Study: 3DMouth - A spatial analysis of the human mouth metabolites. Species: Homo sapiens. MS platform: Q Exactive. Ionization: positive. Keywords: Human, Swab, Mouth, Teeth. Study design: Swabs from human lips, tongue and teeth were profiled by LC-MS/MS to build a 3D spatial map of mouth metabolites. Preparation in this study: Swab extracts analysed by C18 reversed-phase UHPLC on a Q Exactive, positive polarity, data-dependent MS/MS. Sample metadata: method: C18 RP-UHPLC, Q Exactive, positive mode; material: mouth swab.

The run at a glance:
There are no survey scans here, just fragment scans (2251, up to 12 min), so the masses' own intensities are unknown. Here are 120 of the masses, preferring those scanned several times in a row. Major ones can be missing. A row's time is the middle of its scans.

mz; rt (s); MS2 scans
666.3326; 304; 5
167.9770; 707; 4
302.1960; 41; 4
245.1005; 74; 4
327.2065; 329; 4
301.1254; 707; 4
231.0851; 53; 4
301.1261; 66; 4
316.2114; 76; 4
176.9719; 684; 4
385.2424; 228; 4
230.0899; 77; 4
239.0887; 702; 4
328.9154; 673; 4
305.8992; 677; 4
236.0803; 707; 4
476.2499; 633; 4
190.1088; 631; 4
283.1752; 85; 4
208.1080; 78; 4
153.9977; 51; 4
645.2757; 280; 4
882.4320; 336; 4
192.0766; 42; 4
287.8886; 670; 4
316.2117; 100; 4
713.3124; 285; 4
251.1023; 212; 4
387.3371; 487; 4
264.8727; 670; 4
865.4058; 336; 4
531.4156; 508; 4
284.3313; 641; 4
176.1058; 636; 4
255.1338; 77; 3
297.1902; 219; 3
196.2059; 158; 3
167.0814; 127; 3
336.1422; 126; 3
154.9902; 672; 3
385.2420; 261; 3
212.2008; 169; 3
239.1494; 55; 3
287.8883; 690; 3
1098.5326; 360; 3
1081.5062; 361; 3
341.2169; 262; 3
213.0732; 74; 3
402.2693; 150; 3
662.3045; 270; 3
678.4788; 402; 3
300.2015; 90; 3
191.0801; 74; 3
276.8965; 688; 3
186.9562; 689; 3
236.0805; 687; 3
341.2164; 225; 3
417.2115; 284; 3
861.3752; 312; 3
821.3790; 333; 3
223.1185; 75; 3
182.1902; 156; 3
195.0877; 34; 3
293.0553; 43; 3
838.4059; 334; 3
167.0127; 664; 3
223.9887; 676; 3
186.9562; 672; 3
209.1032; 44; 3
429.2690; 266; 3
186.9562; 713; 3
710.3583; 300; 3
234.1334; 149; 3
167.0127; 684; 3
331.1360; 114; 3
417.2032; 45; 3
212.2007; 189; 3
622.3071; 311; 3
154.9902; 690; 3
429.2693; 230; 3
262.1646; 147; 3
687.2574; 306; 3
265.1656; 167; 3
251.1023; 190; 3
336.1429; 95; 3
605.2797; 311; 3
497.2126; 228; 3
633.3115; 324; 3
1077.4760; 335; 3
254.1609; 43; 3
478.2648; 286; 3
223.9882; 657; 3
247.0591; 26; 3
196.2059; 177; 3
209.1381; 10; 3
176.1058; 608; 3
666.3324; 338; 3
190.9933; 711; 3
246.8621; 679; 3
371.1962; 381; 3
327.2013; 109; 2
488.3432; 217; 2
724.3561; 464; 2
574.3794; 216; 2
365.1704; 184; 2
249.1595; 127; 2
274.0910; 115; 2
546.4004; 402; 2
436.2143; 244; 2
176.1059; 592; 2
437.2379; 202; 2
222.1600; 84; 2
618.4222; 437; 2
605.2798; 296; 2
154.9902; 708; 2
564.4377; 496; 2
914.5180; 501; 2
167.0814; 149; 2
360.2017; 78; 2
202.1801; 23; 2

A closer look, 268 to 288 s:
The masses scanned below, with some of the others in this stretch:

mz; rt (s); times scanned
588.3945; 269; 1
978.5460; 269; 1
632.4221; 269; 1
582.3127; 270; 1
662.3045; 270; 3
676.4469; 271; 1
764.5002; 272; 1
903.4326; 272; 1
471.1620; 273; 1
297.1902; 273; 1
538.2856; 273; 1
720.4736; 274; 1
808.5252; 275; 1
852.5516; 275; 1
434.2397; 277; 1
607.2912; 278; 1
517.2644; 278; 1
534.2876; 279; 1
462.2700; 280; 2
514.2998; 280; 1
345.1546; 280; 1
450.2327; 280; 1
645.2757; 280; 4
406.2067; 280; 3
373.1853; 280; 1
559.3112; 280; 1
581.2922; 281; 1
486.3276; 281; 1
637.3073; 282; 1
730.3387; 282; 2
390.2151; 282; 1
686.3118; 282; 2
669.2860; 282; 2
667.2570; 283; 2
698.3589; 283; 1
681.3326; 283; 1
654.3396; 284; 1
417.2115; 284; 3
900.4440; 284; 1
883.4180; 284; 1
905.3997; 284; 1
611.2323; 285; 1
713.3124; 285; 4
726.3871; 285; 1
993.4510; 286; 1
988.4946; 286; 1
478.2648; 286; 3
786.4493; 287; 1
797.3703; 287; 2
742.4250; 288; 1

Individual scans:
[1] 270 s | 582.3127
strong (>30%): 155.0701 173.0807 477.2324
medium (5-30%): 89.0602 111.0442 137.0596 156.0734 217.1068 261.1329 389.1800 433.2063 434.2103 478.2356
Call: Best ion formula, uncertain: C26H48NO13+. Estimated probability 0.54.
Fragment ions: 89.0602: C4H9O2+ | 111.0442: C6H7O2+ | 137.0596: C8H9O2+ | 173.0807: C8H13O4+ | 217.1068: C10H17O5+ | 261.1329: C12H21O6+ | 389.1800: C18H29O9+ | 433.2063: C20H33O10+ | 477.2324: C22H37O11+

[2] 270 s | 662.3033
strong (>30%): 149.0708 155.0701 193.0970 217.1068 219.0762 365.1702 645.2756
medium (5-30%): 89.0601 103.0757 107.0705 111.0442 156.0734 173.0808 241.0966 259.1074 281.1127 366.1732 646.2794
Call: Best ion formula, uncertain: C31H44N5O11+. Estimated probability 0.63.
Fragment ions: 89.0601: C4H9O2+ | 103.0757: C5H11O2+ | 107.0705: C4H11O3+ | 111.0442: C6H7O2+ | 149.0708: C8H9N2O+ | 173.0808: C8H13O4+ | 193.0970: C10H13N2O2+ | 219.0762: C11H11N2O3+ | 241.0966: C14H13N2O2+ | 259.1074: C14H15N2O3+ | 645.2756: C31H41N4O11+ (NH3 lost)

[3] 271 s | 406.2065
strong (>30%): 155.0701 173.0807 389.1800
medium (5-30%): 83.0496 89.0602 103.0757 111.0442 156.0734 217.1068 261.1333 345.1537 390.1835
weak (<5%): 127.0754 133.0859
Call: [M+NH4]+ of C18H28O9; a weak lead is 1,4,7,14,17-pentaoxacyclotricosane-8,13,18,23-tetrone, O=C1CCCCC(=O)OCCOC(=O)CCCCC(=O)OCCOCCO1 or something close to it. Estimated probability 0.51.
Ranked candidates for C18H28O9 [M+NH4]+: 1,4,7,14,17-pentaoxacyclotricosane-8,13,18,23-tetrone, O=C1CCCCC(=O)OCCOC(=O)CCCCC(=O)OCCOCCO1: 36% | none of these: 64%
Fragment ions: 83.0496: C5H7O+ | 89.0602: C4H9O2+ | 103.0757: C5H11O2+ | 111.0442: C6H7O2+ | 127.0754: C7H11O2+ | 173.0807: C8H13O4+ | 217.1068: C10H17O5+ | 261.1333: C12H21O6+ | 345.1537: C16H25O8+ (C2H7NO lost) | 389.1800: C18H29O9+ (NH3 lost)

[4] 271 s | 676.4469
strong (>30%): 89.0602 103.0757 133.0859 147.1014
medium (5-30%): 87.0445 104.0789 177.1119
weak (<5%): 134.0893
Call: Ion C31H66NO14+, likely [M+NH4]+ of C31H62O14; structure open. Estimated probability 0.75.
Fragment ions: 87.0445: C4H7O2+ | 89.0602: C4H9O2+ | 103.0757: C5H11O2+ | 147.1014: C7H15O3+ | 177.1119: C8H17O4+

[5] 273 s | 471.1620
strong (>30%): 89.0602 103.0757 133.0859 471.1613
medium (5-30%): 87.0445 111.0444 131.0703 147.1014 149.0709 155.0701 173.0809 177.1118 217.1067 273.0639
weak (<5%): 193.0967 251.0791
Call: Best ion formula, uncertain: C20H32KO10+. Estimated probability 0.57.
Ranked candidates for C20H32O10 [M+K]+: 1,4,7,14,17,20-hexaoxacyclohexacosane-8,13,21,26-tetrone, O=C1CCCCC(=O)OCCOCCOC(=O)CCCCC(=O)OCCOCCO1: 49% | none of these: 51%
Fragment ions: 87.0445: C4H7O2+ | 89.0602: C4H9O2+ | 103.0757: C5H11O2+ | 111.0444: C6H7O2+ | 131.0703: C6H11O3+ | 147.1014: C7H15O3+ | 173.0809: C8H13O4+ | 177.1118: C8H17O4+ | 217.1067: C10H17O5+ | 251.0791: C9H15O8+ | 273.0639: C11H13O8+ | 471.1613: C20H32KO10+ (precursor)

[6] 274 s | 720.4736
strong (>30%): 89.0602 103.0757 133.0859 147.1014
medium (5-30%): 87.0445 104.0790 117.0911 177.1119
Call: Ion C33H70NO15+, likely [M+NH4]+ of C33H66O15; structure open. Estimated probability 0.87.
Fragment ions: 87.0445: C4H7O2+ | 89.0602: C4H9O2+ | 103.0757: C5H11O2+ | 117.0911: C6H13O2+ | 147.1014: C7H15O3+ | 177.1119: C8H17O4+

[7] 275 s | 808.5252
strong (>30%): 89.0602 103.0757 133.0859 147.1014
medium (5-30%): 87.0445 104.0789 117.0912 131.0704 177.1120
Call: Small ions: 89.0602 C4H9O2+, 87.0445 C4H7O2+.

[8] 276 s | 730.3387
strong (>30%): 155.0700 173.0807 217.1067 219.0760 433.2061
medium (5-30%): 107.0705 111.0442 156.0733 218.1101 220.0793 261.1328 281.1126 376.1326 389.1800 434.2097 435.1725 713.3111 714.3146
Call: Neutral losses: NH3 to 713.3111. Small ions: 107.0705 C4H11O3+.

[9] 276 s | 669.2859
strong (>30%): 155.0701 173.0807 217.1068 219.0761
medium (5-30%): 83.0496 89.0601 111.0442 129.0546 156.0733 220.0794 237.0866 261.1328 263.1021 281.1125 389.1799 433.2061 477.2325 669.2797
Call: Small ions: 89.0601 C4H9O2+.

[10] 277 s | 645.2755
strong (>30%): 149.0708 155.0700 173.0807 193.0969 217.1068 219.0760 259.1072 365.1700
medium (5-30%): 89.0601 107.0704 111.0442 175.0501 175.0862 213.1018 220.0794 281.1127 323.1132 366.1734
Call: Small ions: 107.0704 C4H11O3+, 89.0601 C4H9O2+.

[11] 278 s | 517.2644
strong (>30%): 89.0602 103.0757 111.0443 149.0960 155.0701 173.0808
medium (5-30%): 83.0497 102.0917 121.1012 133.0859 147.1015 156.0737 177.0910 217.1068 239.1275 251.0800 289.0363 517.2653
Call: Small ions: 89.0602 C4H9O2+. Formula candidates: C26H37N4O7+, score 0.12.

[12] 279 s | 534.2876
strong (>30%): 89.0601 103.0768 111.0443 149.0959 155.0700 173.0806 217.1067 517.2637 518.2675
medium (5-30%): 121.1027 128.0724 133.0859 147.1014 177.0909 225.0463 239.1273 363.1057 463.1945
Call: Neutral losses: NH3 to 517.2637. Small ions: 128.0724 C6H10NO2+, 121.1027 C9H13+, 103.0768 C5H11O2+, 89.0601 C4H9O2+.

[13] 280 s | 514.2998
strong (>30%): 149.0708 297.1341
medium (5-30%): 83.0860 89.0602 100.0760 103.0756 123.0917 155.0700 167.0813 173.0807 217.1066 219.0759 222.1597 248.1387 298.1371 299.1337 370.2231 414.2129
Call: Best ion formula, uncertain: C27H40N5O5+. Estimated probability 0.54.
Fragment ions: 83.0860: C6H11+ | 100.0760: C5H10NO+ | 103.0756: C5H11O2+ | 123.0917: C7H11N2+ | 149.0708: C8H9N2O+ | 167.0813: C8H11N2O2+ | 173.0807: C8H13O4+ | 217.1066: C10H17O5+ | 219.0759: C11H11N2O3+ | 222.1597: C12H20N3O+ | 248.1387: C13H18N3O2+ | 297.1341: C16H17N4O2+ | 299.1337: C12H19N4O5+ | 370.2231: C20H28N5O2+ | 414.2129: C21H28N5O4+

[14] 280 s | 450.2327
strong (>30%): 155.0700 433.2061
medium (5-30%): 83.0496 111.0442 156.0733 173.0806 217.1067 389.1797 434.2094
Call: [M+NH4]+ of C20H32O10, probably 1,4,7,14,17,20-hexaoxacyclohexacosane-8,13,21,26-tetrone, O=C1CCCCC(=O)OCCOCCOC(=O)CCCCC(=O)OCCOCCO1. Estimated probability 0.74. Class: Carboxylic acids and derivatives.
Ranked candidates for C20H32O10 [M+NH4]+: 1,4,7,14,17,20-hexaoxacyclohexacosane-8,13,21,26-tetrone, O=C1CCCCC(=O)OCCOCCOC(=O)CCCCC(=O)OCCOCCO1: 74% | none of these: 26%
Fragment ions: 83.0496: C5H7O+ | 111.0442: C6H7O2+ | 173.0806: C8H13O4+ | 217.1067: C10H17O5+ | 389.1797: C18H29O9+ (C2H7NO lost) | 433.2061: C20H33O10+ (NH3 lost)

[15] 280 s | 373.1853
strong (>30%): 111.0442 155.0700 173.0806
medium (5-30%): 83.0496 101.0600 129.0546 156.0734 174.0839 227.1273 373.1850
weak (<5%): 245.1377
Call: Ion C18H29O8+, likely [M+H]+ of C18H28O8; structure open. Estimated probability 0.87.
Ranked candidates for C18H28O8 [M+H]+: O=C1CCCCC(=O)OCCOC(=O)CCCCC(=O)OCCCCO1 (in silico): 12% | O=C1CCCCC(=O)OCCCCOC(=O)CCC(=O)OCCCCO1 (in silico): 3% | none of these: 85%
Fragment ions: 83.0496: C5H7O+ | 101.0600: C5H9O2+ | 111.0442: C6H7O2+ | 129.0546: C6H9O3+ | 173.0806: C8H13O4+ | 227.1273: C12H19O4+ | 245.1377: C12H21O5+ | 373.1850: C18H29O8+ (precursor)

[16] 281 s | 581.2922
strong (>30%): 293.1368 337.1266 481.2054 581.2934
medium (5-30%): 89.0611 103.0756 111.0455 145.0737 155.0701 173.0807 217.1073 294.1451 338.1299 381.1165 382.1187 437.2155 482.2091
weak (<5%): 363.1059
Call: Small ions: 111.0455 C6H7O2+, 89.0611 C4H9O2+. Formula candidates: C37H41O6+, score 0.21.

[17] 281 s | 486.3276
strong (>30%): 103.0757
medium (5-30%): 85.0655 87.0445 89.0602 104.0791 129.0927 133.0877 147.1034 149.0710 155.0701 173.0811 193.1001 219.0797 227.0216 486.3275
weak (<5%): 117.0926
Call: [M+NH4]+ of C22H44O10; best candidate, uncertain: C=CCOCCOCCOCCOCCOCCOCCOCCOCCOCCOC. Estimated probability 0.58. Class: Organooxygen compounds.
Ranked candidates for C22H44O10 [M+NH4]+: C=CCOCCOCCOCCOCCOCCOCCOCCOCCOCCOC: 58% | none of these: 42%
Fragment ions: 85.0655: C5H9O+ | 87.0445: C4H7O2+ | 89.0602: C4H9O2+ | 103.0757: C5H11O2+ | 117.0926: C6H13O2+ | 129.0927: C7H13O2+ | 147.1034: C7H15O3+ | 173.0811: C8H13O4+ | 193.1001: C15H13+ | 486.3275: C22H48NO10+ (precursor)

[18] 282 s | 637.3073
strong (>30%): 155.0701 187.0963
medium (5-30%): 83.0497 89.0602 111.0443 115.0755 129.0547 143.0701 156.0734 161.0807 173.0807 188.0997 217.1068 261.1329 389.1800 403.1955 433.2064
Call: Ion C29H49O15+, likely [M+H]+ of C29H48O15; structure open. Estimated probability 0.78.
Ranked candidates for C29H48O15 [M+H]+: COC(=O)CCCCC(=O)OCCOCCOC(=O)CCCCC(=O)OCCOCCOC(=O)CCCCC(=O)OCCO (in silico): 13% | none of these: 87%
Fragment ions: 83.0497: C5H7O+ | 89.0602: C4H9O2+ | 111.0443: C6H7O2+ | 115.0755: C6H11O2+ | 129.0547: C6H9O3+ | 143.0701: C7H11O3+ | 161.0807: C7H13O4+ | 173.0807: C8H13O4+ | 187.0963: C9H15O4+ | 217.1068: C10H17O5+ | 261.1329: C12H21O6+ | 389.1800: C18H29O9+ | 403.1955: C19H31O9+ | 433.2064: C20H33O10+

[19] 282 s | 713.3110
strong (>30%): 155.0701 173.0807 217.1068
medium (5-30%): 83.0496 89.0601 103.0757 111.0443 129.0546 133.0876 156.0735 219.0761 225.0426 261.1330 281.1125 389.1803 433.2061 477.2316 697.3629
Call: Small ions: 89.0601 C4H9O2+.

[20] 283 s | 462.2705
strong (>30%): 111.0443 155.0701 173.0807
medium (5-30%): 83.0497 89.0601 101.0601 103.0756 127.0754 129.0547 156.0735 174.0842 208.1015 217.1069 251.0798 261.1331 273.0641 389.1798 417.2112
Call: Best ion formula, uncertain: C22H40NO9+. The call may need more than this one scan. Estimated probability 0.65.
Fragment ions: 83.0497: C5H7O+ | 89.0601: C4H9O2+ | 101.0601: C5H9O2+ | 103.0756: C5H11O2+ | 111.0443: C6H7O2+ | 127.0754: C7H11O2+ | 129.0547: C6H9O3+ | 173.0807: C8H13O4+ | 217.1069: C10H17O5+ | 261.1331: C12H21O6+ | 389.1798: C18H29O9+ (C4H11N lost) | 417.2112: C20H33O9+ (C2H7N lost)

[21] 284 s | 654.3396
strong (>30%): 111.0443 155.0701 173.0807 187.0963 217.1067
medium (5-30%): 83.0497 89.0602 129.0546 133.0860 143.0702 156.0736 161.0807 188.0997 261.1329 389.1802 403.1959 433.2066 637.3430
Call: Best ion formula, uncertain: C29H52NO15+. This scan alone may not settle the call. Estimated probability 0.67.
Fragment ions: 83.0497: C5H7O+ | 89.0602: C4H9O2+ | 111.0443: C6H7O2+ | 129.0546: C6H9O3+ | 143.0702: C7H11O3+ | 161.0807: C7H13O4+ | 173.0807: C8H13O4+ | 187.0963: C9H15O4+ | 217.1067: C10H17O5+ | 261.1329: C12H21O6+ | 389.1802: C18H29O9+ | 403.1959: C19H31O9+ | 433.2066: C20H33O10+

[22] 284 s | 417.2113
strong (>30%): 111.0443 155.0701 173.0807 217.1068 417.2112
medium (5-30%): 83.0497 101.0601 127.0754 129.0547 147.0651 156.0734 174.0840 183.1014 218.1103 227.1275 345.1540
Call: Ion C20H33O9+, likely [M+H]+ of C20H32O9; structure open. Estimated probability 0.73.
Ranked candidates for C20H32O9 [M+H]+: O=C1CCCCC(=O)OCCOCCOC(=O)CCCCC(=O)OCCCCO1 (in silico): 12% | CC1CCOC(=O)CCCCC(=O)OCCOCCOC(=O)CCCCC(=O)O1 (in silico): 3% | none of these: 85%
Fragment ions: 83.0497: C5H7O+ | 101.0601: C5H9O2+ | 111.0443: C6H7O2+ | 127.0754: C7H11O2+ | 129.0547: C6H9O3+ | 147.0651: C6H11O4+ | 173.0807: C8H13O4+ | 183.1014: C10H15O3+ | 217.1068: C10H17O5+ | 227.1275: C12H19O4+ | 345.1540: C16H25O8+ (C4H8O lost) | 417.2112: C20H33O9+ (precursor)

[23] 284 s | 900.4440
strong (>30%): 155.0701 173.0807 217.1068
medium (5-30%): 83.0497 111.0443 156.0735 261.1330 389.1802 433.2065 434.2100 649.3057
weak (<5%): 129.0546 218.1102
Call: Ion C40H70NO21+, likely [M+NH4]+ of C40H66O21; structure open. Estimated probability 0.85.
Fragment ions: 83.0497: C5H7O+ | 111.0443: C6H7O2+ | 129.0546: C6H9O3+ | 173.0807: C8H13O4+ | 217.1068: C10H17O5+ | 261.1330: C12H21O6+ | 389.1802: C18H29O9+ | 649.3057: C30H49O15+

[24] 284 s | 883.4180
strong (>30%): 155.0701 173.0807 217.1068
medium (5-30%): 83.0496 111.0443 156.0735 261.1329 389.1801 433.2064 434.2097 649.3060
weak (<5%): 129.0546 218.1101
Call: Appears at about the same time as scan 23, and the two masses fit one molecule, C40H66O21, as [M+NH4]+ there and [M+H]+ here. That would make the ion C40H67O21+.
Fragment ions: 83.0496: C5H7O+ | 111.0443: C6H7O2+ | 129.0546: C6H9O3+ | 173.0807: C8H13O4+ | 217.1068: C10H17O5+ | 261.1329: C12H21O6+ | 389.1801: C18H29O9+ | 649.3060: C30H49O15+

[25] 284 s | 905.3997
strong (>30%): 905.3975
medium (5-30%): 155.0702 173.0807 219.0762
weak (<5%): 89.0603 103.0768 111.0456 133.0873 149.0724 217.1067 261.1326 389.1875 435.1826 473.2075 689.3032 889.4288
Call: Comes out with scan 23, and the two masses fit one molecule, C40H66O21, as [M+NH4]+ there and [M+Na]+ here. So this ion is probably C40H66NaO21+.
Fragment ions: 89.0603: C4H9O2+ | 103.0768: C5H11O2+ | 111.0456: C6H7O2+ | 173.0807: C8H13O4+ | 905.3975: C40H66NaO21+ (precursor)

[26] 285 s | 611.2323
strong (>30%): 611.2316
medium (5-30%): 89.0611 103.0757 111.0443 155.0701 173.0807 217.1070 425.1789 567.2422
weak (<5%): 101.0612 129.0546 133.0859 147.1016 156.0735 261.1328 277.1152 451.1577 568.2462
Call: Neutral losses: CO2 to 567.2422. Small ions: 101.0612 C5H9O2+, 89.0611 C4H9O2+.

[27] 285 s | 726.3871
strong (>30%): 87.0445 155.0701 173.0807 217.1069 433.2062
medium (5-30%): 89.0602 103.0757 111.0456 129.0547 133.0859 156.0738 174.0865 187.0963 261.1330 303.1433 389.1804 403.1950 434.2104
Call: Small ions: 111.0456 C6H7O2+, 89.0602 C4H9O2+, 87.0445 C4H7O2+.

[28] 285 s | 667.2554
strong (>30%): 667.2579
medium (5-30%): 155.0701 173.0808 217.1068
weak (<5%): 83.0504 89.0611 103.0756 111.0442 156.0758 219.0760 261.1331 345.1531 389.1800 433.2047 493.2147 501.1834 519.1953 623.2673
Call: Small ions: 89.0611 C4H9O2+. Formula candidates: C27H43N2O17+, score 0.13.

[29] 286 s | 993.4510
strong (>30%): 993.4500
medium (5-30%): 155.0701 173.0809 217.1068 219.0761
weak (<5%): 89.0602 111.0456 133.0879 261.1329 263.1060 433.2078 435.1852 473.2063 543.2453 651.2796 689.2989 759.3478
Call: Ion C44H74NaO23+, likely [M+Na]+ of C44H74O23; structure open. This ion alone may not settle the call. Estimated probability 0.72.
Fragment ions: 89.0602: C4H9O2+ | 111.0456: C6H7O2+ | 173.0809: C8H13O4+ | 651.2796: C27H48NaO16+ | 993.4500: C44H74NaO23+ (precursor)

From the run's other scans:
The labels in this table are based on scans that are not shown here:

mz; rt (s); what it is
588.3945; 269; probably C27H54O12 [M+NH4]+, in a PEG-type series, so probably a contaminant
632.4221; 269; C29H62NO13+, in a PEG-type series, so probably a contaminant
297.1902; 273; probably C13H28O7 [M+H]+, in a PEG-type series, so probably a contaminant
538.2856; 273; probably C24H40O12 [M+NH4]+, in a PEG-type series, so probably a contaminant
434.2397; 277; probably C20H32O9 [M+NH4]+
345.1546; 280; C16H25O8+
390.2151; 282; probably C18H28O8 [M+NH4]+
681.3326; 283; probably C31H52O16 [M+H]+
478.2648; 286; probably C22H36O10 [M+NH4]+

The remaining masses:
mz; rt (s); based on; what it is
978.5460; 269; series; likely a PEG-type polymer or detergent, one of a series with steps of C2H4O
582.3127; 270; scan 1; tentatively C26H48NO13+, in a PEG-type series, so probably a contaminant
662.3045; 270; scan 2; tentatively C31H44N5O11+
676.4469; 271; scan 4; probably C31H62O14 [M+NH4]+, in a PEG-type series, so probably a contaminant
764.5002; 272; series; likely a PEG-type polymer or detergent, one of a series with steps of C2H4O
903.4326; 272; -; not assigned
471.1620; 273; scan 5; tentatively C20H32KO10+
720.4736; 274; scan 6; probably C33H66O15 [M+NH4]+, in a PEG-type series, so probably a contaminant
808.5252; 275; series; likely a PEG-type polymer or detergent, one of a series with steps of C2H4O
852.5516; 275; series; likely a PEG-type polymer or detergent, one of a series with steps of C2H4O
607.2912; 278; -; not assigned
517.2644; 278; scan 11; not assigned
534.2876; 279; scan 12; not assigned
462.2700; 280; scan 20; tentatively C22H40NO9+
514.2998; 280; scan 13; tentatively C27H40N5O5+
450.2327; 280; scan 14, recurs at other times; likely 1,4,7,14,17,20-hexaoxacyclohexacosane-8,13,21,26-tetrone, C20H32O10 [M+NH4]+, usually a lab contaminant (perhaps background, or a peak's tail)
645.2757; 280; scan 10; not assigned
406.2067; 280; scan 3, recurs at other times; tentatively 1,4,7,14,17-pentaoxacyclotricosane-8,13,18,23-tetrone or an isomer, C18H28O9 [M+NH4]+, usually a lab contaminant (perhaps background, or a peak's tail)
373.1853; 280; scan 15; probably C18H28O8 [M+H]+
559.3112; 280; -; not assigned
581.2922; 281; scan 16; not assigned
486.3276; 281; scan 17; tentatively C=CCOCCOCCOCCOCCOCCOCCOCCOCCOCCOC, C22H44O10 [M+NH4]+, usually a lab contaminant
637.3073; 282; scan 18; probably C29H48O15 [M+H]+
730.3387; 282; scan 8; not assigned
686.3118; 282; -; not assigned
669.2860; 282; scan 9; not assigned
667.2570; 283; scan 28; not assigned
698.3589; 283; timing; probably [M+NH4]+ of the molecule that gives 681.3326 (C31H52O16)
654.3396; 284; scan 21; tentatively C29H52NO15+
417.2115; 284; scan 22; probably C20H32O9 [M+H]+
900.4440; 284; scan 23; probably C40H66O21 [M+NH4]+
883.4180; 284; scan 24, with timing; probably [M+H]+ of the molecule that gives 900.4440 (C40H66O21)
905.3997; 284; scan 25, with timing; probably [M+Na]+ of the molecule that gives 900.4440 (C40H66O21)
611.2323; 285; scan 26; not assigned
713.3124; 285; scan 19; not assigned
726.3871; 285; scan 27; not assigned
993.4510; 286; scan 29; probably C44H74O23 [M+Na]+
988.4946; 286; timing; probably [M+NH4]+ of the molecule that gives 993.4510 (C44H74O23)
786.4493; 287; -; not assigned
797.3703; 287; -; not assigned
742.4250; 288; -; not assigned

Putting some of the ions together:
- At 283 s, 2 masses probably come from one molecule, C31H52O16: 681.3326 [M+H]+ and 698.3589 [M+NH4]+.
- At 284 s, 3 masses probably come from one molecule, C40H66O21: 900.4440 [M+NH4]+, 883.4180 [M+H]+ and 905.3997 [M+Na]+.
- At 286 s, 2 masses probably come from one molecule, C44H74O23: 993.4510 [M+Na]+ and 988.4946 [M+NH4]+.